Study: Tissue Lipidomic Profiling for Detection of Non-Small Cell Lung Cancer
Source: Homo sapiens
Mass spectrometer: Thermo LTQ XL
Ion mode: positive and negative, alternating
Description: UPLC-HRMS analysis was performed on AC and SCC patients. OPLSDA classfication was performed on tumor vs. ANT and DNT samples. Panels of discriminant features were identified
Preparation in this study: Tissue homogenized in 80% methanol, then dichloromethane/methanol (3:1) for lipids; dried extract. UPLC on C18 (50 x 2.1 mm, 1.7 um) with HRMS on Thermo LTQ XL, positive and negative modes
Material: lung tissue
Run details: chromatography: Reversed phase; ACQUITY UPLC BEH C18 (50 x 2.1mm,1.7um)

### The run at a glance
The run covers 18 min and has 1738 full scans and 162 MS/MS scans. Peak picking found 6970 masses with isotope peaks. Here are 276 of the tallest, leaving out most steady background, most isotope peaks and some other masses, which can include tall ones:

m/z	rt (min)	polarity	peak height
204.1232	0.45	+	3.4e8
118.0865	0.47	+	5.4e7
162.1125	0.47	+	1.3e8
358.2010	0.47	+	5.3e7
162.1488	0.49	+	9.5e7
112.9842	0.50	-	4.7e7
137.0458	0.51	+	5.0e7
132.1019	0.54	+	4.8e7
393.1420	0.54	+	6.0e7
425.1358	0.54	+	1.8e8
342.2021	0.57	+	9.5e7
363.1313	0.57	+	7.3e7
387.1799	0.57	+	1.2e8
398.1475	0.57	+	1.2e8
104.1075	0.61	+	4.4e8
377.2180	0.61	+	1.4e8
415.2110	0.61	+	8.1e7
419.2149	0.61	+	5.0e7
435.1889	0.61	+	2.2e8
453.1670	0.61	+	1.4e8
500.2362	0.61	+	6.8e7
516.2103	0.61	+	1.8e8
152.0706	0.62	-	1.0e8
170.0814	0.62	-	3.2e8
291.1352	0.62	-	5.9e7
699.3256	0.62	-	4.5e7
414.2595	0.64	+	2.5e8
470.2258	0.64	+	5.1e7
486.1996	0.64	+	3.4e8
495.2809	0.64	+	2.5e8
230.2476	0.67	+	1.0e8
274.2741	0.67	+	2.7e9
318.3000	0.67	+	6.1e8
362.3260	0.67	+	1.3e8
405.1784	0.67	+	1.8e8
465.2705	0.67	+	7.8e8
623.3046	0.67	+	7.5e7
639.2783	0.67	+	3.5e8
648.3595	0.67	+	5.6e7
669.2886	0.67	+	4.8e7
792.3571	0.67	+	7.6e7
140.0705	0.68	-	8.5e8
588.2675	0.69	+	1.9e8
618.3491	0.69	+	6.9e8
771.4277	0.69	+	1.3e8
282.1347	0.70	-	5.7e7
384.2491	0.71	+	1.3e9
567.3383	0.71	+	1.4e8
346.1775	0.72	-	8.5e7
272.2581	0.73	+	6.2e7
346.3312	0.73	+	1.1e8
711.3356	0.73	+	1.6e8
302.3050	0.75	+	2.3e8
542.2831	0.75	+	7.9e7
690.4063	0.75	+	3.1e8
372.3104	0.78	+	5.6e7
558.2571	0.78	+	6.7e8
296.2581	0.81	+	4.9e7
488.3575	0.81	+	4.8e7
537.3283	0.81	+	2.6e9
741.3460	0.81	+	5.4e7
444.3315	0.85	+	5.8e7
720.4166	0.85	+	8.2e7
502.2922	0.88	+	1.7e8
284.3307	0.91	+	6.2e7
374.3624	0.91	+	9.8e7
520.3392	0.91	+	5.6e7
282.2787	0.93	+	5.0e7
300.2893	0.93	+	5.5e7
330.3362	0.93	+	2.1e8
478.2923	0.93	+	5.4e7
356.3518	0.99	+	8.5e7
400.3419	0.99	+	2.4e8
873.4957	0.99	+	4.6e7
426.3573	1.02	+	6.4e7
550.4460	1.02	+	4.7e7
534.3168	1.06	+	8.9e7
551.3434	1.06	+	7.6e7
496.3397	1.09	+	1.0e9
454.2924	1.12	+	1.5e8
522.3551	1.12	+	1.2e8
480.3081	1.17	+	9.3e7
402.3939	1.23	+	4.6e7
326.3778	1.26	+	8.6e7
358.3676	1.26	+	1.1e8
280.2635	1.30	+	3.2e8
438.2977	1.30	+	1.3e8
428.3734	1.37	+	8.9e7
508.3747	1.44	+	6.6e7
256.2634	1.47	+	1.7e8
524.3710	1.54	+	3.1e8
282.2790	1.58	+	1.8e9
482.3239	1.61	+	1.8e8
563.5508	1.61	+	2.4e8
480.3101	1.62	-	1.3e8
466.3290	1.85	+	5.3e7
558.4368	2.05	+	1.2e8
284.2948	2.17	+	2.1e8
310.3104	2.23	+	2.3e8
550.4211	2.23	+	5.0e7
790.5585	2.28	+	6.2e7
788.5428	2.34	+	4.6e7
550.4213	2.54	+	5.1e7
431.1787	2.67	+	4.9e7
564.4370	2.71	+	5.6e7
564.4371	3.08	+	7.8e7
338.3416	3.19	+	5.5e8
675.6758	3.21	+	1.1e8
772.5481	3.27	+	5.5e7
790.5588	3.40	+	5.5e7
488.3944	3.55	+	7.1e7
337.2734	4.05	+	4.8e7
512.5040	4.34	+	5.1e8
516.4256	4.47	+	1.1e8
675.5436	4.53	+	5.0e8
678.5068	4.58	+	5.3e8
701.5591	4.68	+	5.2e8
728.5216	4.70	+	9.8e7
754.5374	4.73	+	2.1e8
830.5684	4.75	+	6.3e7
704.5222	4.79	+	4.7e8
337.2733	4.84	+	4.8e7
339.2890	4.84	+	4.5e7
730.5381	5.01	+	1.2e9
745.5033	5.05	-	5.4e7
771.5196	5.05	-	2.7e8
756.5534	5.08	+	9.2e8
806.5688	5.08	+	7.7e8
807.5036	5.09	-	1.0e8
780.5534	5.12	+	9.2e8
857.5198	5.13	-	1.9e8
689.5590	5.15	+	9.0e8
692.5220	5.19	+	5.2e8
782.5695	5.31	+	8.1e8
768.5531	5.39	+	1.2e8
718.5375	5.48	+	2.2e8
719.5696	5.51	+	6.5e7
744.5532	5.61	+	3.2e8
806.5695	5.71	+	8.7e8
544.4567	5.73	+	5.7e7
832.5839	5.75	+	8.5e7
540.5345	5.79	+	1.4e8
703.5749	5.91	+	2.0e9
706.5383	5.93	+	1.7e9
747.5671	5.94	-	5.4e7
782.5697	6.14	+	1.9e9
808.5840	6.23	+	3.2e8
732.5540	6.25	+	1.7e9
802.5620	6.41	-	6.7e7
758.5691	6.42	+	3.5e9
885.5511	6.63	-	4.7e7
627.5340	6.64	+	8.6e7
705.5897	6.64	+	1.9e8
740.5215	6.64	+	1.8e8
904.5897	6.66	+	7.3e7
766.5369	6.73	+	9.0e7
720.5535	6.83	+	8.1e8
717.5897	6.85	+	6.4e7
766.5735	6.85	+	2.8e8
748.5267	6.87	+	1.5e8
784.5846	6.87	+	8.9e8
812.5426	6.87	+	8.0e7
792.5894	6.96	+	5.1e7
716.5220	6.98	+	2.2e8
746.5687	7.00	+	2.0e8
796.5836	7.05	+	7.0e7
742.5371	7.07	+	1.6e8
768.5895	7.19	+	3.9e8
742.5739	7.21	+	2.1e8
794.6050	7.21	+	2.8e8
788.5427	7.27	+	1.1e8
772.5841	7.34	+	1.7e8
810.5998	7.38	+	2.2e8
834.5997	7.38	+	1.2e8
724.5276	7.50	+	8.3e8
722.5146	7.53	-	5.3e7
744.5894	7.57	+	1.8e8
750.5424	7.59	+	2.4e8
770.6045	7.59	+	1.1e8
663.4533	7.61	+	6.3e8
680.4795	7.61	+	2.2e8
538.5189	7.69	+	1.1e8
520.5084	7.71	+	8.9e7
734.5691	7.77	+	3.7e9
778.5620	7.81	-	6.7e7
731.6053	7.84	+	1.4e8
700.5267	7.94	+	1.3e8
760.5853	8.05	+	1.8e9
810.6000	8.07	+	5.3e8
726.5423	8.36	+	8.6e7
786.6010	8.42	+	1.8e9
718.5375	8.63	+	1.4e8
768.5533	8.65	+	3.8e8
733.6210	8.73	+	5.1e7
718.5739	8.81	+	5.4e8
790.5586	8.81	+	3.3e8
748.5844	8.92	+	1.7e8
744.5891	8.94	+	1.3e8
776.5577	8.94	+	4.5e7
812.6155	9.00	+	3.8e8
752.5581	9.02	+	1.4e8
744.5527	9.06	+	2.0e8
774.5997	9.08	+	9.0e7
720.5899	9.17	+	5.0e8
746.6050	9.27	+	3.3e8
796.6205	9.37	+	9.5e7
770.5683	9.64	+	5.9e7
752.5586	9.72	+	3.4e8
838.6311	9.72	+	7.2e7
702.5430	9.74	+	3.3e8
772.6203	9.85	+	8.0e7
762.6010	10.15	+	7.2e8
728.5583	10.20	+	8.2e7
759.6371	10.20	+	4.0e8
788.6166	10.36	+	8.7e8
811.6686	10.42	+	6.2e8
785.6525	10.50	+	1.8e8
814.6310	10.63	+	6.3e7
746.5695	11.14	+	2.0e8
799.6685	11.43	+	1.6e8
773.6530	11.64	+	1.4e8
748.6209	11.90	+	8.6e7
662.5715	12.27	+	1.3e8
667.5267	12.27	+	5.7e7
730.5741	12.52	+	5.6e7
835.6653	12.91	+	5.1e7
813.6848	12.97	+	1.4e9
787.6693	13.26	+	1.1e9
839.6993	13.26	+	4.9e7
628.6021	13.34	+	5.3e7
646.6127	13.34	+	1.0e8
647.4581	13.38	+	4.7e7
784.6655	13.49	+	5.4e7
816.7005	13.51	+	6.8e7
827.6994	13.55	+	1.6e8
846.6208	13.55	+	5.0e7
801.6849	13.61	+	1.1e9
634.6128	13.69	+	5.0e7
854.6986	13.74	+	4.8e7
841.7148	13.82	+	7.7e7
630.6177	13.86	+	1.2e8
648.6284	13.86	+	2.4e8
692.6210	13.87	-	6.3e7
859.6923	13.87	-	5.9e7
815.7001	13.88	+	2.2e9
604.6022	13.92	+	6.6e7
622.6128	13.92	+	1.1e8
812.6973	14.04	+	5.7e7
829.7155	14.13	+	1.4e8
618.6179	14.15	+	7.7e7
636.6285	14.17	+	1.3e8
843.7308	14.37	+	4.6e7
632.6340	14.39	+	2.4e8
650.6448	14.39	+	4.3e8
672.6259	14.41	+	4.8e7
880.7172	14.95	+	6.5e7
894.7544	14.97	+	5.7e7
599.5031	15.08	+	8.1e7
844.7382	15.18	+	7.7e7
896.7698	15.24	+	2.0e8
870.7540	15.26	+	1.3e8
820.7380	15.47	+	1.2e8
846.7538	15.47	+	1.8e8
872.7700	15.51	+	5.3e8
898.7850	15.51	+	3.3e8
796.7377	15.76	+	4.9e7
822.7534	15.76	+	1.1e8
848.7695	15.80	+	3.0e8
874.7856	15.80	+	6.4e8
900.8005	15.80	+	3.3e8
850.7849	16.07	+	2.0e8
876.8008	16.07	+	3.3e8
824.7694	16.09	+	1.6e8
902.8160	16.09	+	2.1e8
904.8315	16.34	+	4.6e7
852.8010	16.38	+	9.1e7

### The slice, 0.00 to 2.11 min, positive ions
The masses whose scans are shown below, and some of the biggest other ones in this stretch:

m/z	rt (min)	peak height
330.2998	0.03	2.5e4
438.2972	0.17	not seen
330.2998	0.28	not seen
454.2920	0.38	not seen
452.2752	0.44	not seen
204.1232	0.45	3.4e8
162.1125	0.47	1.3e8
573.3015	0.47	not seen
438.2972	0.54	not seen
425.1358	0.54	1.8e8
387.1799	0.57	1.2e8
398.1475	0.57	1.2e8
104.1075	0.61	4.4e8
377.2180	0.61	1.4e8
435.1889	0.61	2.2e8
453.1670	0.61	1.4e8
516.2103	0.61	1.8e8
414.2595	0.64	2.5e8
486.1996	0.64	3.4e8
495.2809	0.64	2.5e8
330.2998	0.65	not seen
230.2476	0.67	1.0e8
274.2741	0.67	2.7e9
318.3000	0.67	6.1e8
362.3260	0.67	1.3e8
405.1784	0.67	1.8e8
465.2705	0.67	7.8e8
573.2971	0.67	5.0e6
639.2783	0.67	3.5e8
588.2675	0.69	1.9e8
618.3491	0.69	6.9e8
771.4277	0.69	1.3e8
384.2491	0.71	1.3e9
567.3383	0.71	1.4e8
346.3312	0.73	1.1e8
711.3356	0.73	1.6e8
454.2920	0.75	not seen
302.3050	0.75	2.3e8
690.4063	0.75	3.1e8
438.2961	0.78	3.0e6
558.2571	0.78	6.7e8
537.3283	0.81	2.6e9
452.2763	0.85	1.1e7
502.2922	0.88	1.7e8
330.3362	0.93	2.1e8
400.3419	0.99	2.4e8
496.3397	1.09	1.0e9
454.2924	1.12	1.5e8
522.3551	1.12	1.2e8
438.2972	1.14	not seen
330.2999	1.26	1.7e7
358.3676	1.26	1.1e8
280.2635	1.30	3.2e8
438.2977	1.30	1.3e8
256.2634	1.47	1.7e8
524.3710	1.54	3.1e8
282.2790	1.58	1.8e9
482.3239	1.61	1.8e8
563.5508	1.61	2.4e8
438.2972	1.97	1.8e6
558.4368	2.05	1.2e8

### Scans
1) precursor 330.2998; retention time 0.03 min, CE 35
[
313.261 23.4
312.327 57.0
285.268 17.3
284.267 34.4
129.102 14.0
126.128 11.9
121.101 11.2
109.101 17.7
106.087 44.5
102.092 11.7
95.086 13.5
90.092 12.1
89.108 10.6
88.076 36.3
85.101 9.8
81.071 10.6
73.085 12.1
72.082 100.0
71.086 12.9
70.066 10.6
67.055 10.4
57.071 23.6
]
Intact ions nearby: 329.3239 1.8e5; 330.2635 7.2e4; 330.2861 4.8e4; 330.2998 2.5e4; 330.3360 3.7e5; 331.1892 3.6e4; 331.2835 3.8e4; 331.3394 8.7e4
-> Tentative composition C19H40NO3+. (p = 0.82) The spectrum may be mixed.
Fragment ions:
  57.071 C4H9+
  67.055 C5H7+
  70.066 C4H8N+
  71.086 C5H11+
  72.082 C4H10N+
  81.071 C6H9+
  85.101 C6H13+
  88.076 C4H10NO+
  90.092 C4H12NO+
  95.086 C7H11+
  102.092 C5H12NO+
  106.087 C4H12NO2+
  109.101 C8H13+
  121.101 C9H13+
  126.128 C8H16N+

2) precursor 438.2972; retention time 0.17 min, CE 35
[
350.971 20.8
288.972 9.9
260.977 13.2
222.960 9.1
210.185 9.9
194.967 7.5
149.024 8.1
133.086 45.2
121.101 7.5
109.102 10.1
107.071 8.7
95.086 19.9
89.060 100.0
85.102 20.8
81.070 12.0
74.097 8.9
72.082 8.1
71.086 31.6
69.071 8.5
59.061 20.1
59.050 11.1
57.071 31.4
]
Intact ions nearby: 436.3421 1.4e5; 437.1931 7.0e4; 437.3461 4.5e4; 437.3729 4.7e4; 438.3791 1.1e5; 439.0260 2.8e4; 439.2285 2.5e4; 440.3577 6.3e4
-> By mass alone: 133.086 C6H13O3+, 121.101 C9H13+, 109.102 C8H13+, 107.071 C4H11O3+, 95.086 C7H11+, 81.070 C6H9+. Commonly read as 133.086 (polyethylene glycol unit), though other structures fit.

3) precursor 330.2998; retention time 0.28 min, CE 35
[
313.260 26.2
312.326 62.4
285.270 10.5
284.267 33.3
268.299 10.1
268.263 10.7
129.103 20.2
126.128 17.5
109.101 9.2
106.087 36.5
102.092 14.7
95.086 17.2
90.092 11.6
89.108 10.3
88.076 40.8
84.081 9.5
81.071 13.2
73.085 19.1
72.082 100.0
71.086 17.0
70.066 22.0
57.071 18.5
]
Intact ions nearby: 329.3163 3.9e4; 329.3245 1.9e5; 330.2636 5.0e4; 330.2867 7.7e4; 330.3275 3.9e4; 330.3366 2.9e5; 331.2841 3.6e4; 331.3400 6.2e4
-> Tentative composition C19H40NO3+. (p = 0.82).
Fragment ions:
  70.066 C4H8N+
  71.086 C5H11+
  72.082 C4H10N+
  81.071 C6H9+
  84.081 C5H10N+
  88.076 C4H10NO+
  90.092 C4H12NO+
  95.086 C7H11+
  102.092 C5H12NO+
  106.087 C4H12NO2+
  109.101 C8H13+
  126.128 C8H16N+
  268.263 C17H34NO+ (C2H6O2 lost)
  268.299 C18H38N+ (CH2O3 lost)

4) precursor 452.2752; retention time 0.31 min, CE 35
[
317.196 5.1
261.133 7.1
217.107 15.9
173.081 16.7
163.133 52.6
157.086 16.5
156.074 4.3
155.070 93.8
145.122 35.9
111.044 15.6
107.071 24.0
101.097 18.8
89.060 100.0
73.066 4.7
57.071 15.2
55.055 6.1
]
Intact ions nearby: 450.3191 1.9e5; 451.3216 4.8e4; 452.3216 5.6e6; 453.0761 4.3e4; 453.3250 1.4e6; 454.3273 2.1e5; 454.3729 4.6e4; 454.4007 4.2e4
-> By mass alone: 163.133 C8H19O3+, 157.086 C8H13O3+, 155.070 C8H11O3+, 145.122 C8H17O2+, 111.044 C6H7O2+, 107.071 C4H11O3+, 101.097 C6H13O+.

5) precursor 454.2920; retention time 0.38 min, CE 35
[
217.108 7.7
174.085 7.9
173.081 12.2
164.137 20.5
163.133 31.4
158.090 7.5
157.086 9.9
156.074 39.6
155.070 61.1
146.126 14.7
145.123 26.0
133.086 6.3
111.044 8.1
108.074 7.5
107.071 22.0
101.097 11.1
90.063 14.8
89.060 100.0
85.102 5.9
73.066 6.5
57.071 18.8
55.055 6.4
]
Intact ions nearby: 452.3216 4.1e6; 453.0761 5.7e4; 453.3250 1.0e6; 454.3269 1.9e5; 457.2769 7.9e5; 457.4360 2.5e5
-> By mass alone: 163.133 C8H19O3+, 157.086 C8H13O3+, 155.070 C8H11O3+, 145.123 C8H17O2+, 133.086 C6H13O3+, 111.044 C6H7O2+, 107.071 C4H11O3+, 101.097 C6H13O+, 89.060 C4H9O2+, 85.102 C6H13+. Commonly read as 89.060 (polyethylene glycol unit), though other structures fit.

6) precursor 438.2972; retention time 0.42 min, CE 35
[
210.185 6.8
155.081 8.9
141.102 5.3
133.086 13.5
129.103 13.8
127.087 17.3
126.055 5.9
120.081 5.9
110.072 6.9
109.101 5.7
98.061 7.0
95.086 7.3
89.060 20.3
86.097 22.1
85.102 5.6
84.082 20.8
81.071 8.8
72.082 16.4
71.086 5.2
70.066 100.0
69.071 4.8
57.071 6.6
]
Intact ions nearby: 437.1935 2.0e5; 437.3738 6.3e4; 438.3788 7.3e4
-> Tentative composition C21H45NO6P+. This spectrum alone may not be enough to confirm it. (p = 0.51).
Fragment ions:
  69.071 C5H9+
  70.066 C4H8N+
  71.086 C5H11+
  72.082 C4H10N+
  81.071 C6H9+
  84.082 C5H10N+
  85.102 C6H13+
  86.097 C5H12N+
  95.086 C7H11+
  98.061 C5H8NO+
  109.101 C8H13+
  120.081 C8H10N+
  126.055 C6H8NO2+
  210.185 C13H24NO+

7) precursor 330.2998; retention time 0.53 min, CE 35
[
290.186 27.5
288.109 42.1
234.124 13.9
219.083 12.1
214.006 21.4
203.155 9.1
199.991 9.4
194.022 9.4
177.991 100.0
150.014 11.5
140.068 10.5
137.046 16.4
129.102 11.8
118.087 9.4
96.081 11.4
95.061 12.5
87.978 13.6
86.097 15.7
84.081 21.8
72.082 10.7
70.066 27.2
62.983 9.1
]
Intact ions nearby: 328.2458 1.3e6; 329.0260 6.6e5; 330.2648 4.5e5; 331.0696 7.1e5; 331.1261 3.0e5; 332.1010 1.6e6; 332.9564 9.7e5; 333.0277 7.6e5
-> Tentative composition C19H40NO3+. Some main peaks are unassigned, so the spectrum may be mixed.

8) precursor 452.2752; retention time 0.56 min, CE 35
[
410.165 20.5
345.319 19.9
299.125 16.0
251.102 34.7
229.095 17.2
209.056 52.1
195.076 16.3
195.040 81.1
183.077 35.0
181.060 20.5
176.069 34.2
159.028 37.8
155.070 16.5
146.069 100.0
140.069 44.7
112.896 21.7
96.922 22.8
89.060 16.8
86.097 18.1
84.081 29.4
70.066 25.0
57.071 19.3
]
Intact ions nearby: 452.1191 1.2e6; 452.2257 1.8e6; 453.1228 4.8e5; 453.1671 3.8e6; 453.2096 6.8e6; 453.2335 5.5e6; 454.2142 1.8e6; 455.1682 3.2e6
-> By mass alone: 155.070 C8H11O3+, 89.060 C4H9O2+, 86.097 C5H12N+. Commonly read as 89.060 (polyethylene glycol unit), 86.097 (leucine or isoleucine immonium), though other structures fit. Tentative formulas, best first: C23H38N3O6+, score 0.09.

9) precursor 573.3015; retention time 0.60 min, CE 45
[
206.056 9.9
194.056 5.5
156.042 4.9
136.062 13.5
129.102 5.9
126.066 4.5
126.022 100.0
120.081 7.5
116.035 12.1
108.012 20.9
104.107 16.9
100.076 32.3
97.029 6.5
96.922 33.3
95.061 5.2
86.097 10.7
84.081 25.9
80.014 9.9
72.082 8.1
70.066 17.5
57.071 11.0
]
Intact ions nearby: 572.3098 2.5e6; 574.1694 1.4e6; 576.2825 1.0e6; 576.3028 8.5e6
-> By mass alone: 129.102 C6H13N2O+, 120.081 C8H10N+, 116.035 C4H6NO3+, 104.107 C5H14NO+, 100.076 C5H10NO+, 97.029 C5H5O2+, 95.061 C5H7N2+. Commonly read as 104.107 (choline), though other structures fit.

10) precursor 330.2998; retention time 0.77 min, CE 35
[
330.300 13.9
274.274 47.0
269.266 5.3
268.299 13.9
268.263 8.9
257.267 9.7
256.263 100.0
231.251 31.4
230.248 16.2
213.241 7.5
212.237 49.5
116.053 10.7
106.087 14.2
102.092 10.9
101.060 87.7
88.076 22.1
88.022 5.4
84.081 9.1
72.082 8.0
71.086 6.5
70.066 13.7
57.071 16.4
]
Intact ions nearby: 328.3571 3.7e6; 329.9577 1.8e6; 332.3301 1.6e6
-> Ion formula C19H40NO3+; adduct and structure open. (p = 0.99).
Fragment ions:
  70.066 C4H8N+
  71.086 C5H11+
  72.082 C4H10N+
  84.081 C5H10N+
  88.076 C4H10NO+
  101.060 C5H9O2+
  102.092 C5H12NO+
  106.087 C4H12NO2+
  212.237 C14H30N+
  230.248 C14H32NO+
  256.263 C16H34NO+ (C3H6O2 lost)
  268.263 C17H34NO+ (C2H6O2 lost)
  268.299 C18H38N+ (CH2O3 lost)
  274.274 C16H36NO2+ (C3H4O lost)
  330.300 C19H40NO3+ (precursor)

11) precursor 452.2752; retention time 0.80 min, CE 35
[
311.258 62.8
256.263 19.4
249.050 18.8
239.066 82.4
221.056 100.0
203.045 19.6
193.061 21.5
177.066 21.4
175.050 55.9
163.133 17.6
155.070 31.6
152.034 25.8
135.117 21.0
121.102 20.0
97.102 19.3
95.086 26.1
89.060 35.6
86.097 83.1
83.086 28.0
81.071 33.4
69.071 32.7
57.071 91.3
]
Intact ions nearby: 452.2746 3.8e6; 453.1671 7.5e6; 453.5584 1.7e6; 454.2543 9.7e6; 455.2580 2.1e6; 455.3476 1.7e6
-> [M+H]+ of LPE 16:1, C21H42NO7P (rule-based lipid annotation).
Fragment ions:
  69.071 C5H9+
  81.071 C6H9+
  83.086 C6H11+
  89.060 C4H9O2+
  95.086 C7H11+
  97.102 C7H13+
  121.102 C9H13+
  135.117 C10H15+
  152.034 C7H6NO3+
  155.070 C8H11O3+
  163.133 C8H19O3+
  256.263 C16H34NO+
  311.258 C19H35O3+

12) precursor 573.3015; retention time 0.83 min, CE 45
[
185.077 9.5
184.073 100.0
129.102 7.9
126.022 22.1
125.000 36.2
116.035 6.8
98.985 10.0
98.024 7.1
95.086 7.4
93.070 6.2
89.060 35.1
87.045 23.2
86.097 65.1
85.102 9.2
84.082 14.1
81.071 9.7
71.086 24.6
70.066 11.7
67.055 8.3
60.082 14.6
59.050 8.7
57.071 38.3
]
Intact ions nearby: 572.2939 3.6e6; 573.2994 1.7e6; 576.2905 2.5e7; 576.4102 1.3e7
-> By mass alone: 129.102 C6H13N2O+, 116.035 C4H6NO3+, 98.024 C4H4NO2+, 95.086 C7H11+, 93.070 C7H9+.

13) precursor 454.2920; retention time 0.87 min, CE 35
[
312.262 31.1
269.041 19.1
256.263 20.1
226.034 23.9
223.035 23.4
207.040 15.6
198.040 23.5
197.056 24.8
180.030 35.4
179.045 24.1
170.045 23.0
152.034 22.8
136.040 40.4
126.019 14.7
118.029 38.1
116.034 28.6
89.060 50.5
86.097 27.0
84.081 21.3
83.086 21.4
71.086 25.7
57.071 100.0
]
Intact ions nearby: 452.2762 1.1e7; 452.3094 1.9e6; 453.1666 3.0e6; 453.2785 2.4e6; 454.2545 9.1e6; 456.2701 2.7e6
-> By mass alone: 126.019 C5H4NO3+, 116.034 C4H6NO3+.

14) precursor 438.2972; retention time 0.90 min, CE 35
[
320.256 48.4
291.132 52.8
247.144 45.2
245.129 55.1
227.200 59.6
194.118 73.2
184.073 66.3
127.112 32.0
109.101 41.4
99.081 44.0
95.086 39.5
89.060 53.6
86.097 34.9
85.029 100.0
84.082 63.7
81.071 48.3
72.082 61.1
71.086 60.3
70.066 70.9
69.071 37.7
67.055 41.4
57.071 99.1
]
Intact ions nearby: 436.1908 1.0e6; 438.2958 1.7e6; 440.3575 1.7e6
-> By mass alone: 127.112 C8H15O+, 109.101 C8H13+, 99.081 C6H11O+, 89.060 C4H9O2+, 86.097 C5H12N+. Commonly read as 89.060 (polyethylene glycol unit), though other structures fit.

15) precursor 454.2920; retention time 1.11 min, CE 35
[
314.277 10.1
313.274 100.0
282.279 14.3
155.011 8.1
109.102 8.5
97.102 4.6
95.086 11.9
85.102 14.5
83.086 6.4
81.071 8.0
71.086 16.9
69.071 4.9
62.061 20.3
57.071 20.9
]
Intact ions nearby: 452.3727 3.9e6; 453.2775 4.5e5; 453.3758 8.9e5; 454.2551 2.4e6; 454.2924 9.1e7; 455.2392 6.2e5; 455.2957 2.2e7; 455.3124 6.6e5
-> [M+H]+ of LPE 16:0, C21H44NO7P (rule-based lipid annotation).
Fragment ions:
  69.071 C5H9+
  71.086 C5H11+
  81.071 C6H9+
  83.086 C6H11+
  85.102 C6H13+
  95.086 C7H11+
  97.102 C7H13+
  109.102 C8H13+
  155.011 C3H8O5P+
  282.279 C18H36NO+
  313.274 C19H37O3+

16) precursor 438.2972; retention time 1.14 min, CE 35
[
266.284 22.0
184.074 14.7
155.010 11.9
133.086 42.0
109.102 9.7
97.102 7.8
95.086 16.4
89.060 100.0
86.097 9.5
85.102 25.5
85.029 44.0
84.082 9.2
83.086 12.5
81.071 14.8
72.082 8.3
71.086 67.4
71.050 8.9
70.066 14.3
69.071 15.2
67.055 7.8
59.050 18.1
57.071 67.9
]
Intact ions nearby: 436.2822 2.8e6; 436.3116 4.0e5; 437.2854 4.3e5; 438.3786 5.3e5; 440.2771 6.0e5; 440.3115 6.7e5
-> Tentative composition C21H45NO6P+. (p = 0.55).
Fragment ions:
  67.055 C5H7+
  69.071 C5H9+
  70.066 C4H8N+
  71.050 C4H7O+
  71.086 C5H11+
  72.082 C4H10N+
  81.071 C6H9+
  83.086 C6H11+
  84.082 C5H10N+
  85.029 C4H5O2+
  85.102 C6H13+
  86.097 C5H12N+
  95.086 C7H11+
  97.102 C7H13+
  109.102 C8H13+
  155.010 C3H8O5P+
  184.074 C5H15NO4P+
  266.284 C18H36N+

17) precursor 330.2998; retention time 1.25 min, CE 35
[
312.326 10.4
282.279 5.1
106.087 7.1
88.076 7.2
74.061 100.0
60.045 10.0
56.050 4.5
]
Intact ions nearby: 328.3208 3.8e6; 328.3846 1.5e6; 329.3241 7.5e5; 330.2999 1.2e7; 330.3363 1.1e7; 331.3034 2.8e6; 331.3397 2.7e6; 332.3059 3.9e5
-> Tentative composition C19H40NO3+. This spectrum alone may not be enough to confirm it. (p = 0.84).
Fragment ions:
  74.061 C3H8NO+
  88.076 C4H10NO+
  106.087 C4H12NO2+
  282.279 C18H36NO+ (CH4O2 lost)

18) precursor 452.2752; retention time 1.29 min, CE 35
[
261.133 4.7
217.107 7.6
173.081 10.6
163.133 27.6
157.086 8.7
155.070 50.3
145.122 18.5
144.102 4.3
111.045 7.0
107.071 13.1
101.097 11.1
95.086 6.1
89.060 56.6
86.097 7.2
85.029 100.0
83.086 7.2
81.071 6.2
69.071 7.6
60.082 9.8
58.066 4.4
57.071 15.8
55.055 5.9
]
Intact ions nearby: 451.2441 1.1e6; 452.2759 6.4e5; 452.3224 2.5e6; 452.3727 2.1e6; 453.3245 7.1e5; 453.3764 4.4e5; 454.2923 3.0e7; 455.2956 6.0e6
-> By mass alone: 163.133 C8H19O3+, 157.086 C8H13O3+, 155.070 C8H11O3+, 145.122 C8H17O2+, 111.045 C6H7O2+, 107.071 C4H11O3+, 101.097 C6H13O+, 95.086 C7H11+. The spectrum may be mixed.

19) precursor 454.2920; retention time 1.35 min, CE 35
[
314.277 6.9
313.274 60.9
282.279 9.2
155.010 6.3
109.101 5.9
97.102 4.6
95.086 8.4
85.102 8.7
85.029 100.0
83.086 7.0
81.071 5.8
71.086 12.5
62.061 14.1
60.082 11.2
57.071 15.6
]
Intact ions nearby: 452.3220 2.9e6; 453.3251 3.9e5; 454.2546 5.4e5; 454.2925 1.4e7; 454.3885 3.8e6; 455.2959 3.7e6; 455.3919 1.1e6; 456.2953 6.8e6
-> Lipid: LPE 16:0 (C21H44NO7P, [M+H]+).
Fragment ions:
  71.086 C5H11+
  81.071 C6H9+
  83.086 C6H11+
  85.029 C4H5O2+
  85.102 C6H13+
  95.086 C7H11+
  97.102 C7H13+
  109.101 C8H13+
  155.010 C3H8O5P+
  282.279 C18H36NO+
  313.274 C19H37O3+

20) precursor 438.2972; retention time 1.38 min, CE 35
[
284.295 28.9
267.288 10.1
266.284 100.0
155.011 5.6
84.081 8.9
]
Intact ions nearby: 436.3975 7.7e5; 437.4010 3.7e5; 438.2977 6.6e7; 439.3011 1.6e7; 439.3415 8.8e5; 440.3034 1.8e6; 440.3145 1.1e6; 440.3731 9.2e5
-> C21H44NO6P, seen as [M+H]+: LPE O-16:1.
Fragment ions:
  84.081 C5H10N+
  155.011 C3H8O5P+
  266.284 C18H36N+
  284.295 C18H38NO+

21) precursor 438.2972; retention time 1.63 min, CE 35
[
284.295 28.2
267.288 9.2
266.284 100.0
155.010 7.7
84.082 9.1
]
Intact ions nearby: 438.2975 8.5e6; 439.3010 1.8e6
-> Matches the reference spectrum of LPE O-16:1: C21H44NO6P, ion [M+H]+. Belongs to ether lysophosphatidylethanolamine.
Fragment ions:
  84.082 C5H10N+
  155.010 C3H8O5P+
  266.284 C18H36N+
  284.295 C18H38NO+

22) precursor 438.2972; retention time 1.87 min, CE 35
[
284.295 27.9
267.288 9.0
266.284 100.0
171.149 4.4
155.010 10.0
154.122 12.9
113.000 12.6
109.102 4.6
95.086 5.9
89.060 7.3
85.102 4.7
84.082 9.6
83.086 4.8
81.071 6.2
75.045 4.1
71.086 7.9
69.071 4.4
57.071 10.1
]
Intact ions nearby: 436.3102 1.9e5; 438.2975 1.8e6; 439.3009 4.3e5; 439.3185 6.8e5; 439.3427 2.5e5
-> Ion formula C21H45NO6P+; adduct and structure open. (p = 1.00).
Fragment ions:
  69.071 C5H9+
  75.045 C3H7O2+
  81.071 C6H9+
  83.086 C6H11+
  84.082 C5H10N+
  85.102 C6H13+
  95.086 C7H11+
  109.102 C8H13+
  113.000 CH6O4P+
  154.122 C9H16NO+
  155.010 C3H8O5P+
  266.284 C18H36N+
  284.295 C18H38NO+

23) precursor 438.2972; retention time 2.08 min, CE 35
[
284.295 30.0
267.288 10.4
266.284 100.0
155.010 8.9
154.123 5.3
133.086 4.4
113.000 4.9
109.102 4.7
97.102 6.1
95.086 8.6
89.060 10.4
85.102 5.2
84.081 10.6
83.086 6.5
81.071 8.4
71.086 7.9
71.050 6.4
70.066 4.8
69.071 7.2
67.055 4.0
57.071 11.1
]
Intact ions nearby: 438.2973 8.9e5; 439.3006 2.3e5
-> Tentative: LPE O-16:1 (C21H44NO6P, [M+H]+). The chain is known only by its carbons and double bonds.
Fragment ions:
  70.066 C4H8N+
  81.071 C6H9+
  83.086 C6H11+
  84.081 C5H10N+
  85.102 C6H13+
  95.086 C7H11+
  97.102 C7H13+
  109.102 C8H13+
  155.010 C3H8O5P+
  266.284 C18H36N+
  284.295 C18H38NO+

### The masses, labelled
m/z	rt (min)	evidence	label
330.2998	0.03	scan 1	tentatively C19H40NO3+ (the spectrum may be mixed)
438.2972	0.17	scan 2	no label
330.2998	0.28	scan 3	tentatively C19H40NO3+ (not in the survey scan, so doubtful)
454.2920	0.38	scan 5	no label
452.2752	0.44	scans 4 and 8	no label
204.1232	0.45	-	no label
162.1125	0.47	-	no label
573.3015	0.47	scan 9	no label
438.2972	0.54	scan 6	tentatively C21H45NO6P+ (not in the survey scan, so doubtful)
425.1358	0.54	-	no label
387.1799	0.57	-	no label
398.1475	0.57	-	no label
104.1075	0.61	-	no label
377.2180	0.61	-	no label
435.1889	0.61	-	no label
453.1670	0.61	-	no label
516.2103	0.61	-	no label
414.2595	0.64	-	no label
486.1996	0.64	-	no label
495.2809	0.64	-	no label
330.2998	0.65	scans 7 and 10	tentatively C19H40NO3+ (the spectrum may be mixed) (not in the survey scan, so doubtful)
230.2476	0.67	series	probably an ethoxylated polymer, one of a series with steps of C2H4O
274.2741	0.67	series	probably an ethoxylated polymer, one of a series with steps of C2H4O
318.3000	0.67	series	probably an ethoxylated polymer, one of a series with steps of C2H4O
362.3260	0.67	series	probably an ethoxylated polymer, one of a series with steps of C2H4O
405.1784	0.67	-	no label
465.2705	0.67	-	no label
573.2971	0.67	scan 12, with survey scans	probably an isotope peak of 572.2925
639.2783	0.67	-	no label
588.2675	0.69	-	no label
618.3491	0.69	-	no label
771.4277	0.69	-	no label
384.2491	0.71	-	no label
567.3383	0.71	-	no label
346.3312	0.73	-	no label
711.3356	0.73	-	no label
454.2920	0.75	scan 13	no label
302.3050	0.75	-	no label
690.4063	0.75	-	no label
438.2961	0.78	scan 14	no label
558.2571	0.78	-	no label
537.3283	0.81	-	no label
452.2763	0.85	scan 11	LPE 16:1, C21H42NO7P [M+H]+
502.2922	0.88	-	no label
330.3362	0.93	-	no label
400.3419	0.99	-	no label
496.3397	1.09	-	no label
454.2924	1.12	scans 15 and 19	LPE 16:0, C21H44NO7P [M+H]+
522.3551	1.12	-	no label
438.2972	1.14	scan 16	tentatively C21H45NO6P+ (not in the survey scan, so doubtful)
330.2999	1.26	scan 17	tentatively C19H40NO3+
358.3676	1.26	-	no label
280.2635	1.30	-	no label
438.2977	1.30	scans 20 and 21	putatively LPE O-16:1, C21H44NO6P [M+H]+
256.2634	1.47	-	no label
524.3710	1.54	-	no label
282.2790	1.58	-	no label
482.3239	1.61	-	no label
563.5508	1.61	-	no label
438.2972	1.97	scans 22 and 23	tentatively LPE O-16:1 or an isomer, C21H44NO6P [M+H]+
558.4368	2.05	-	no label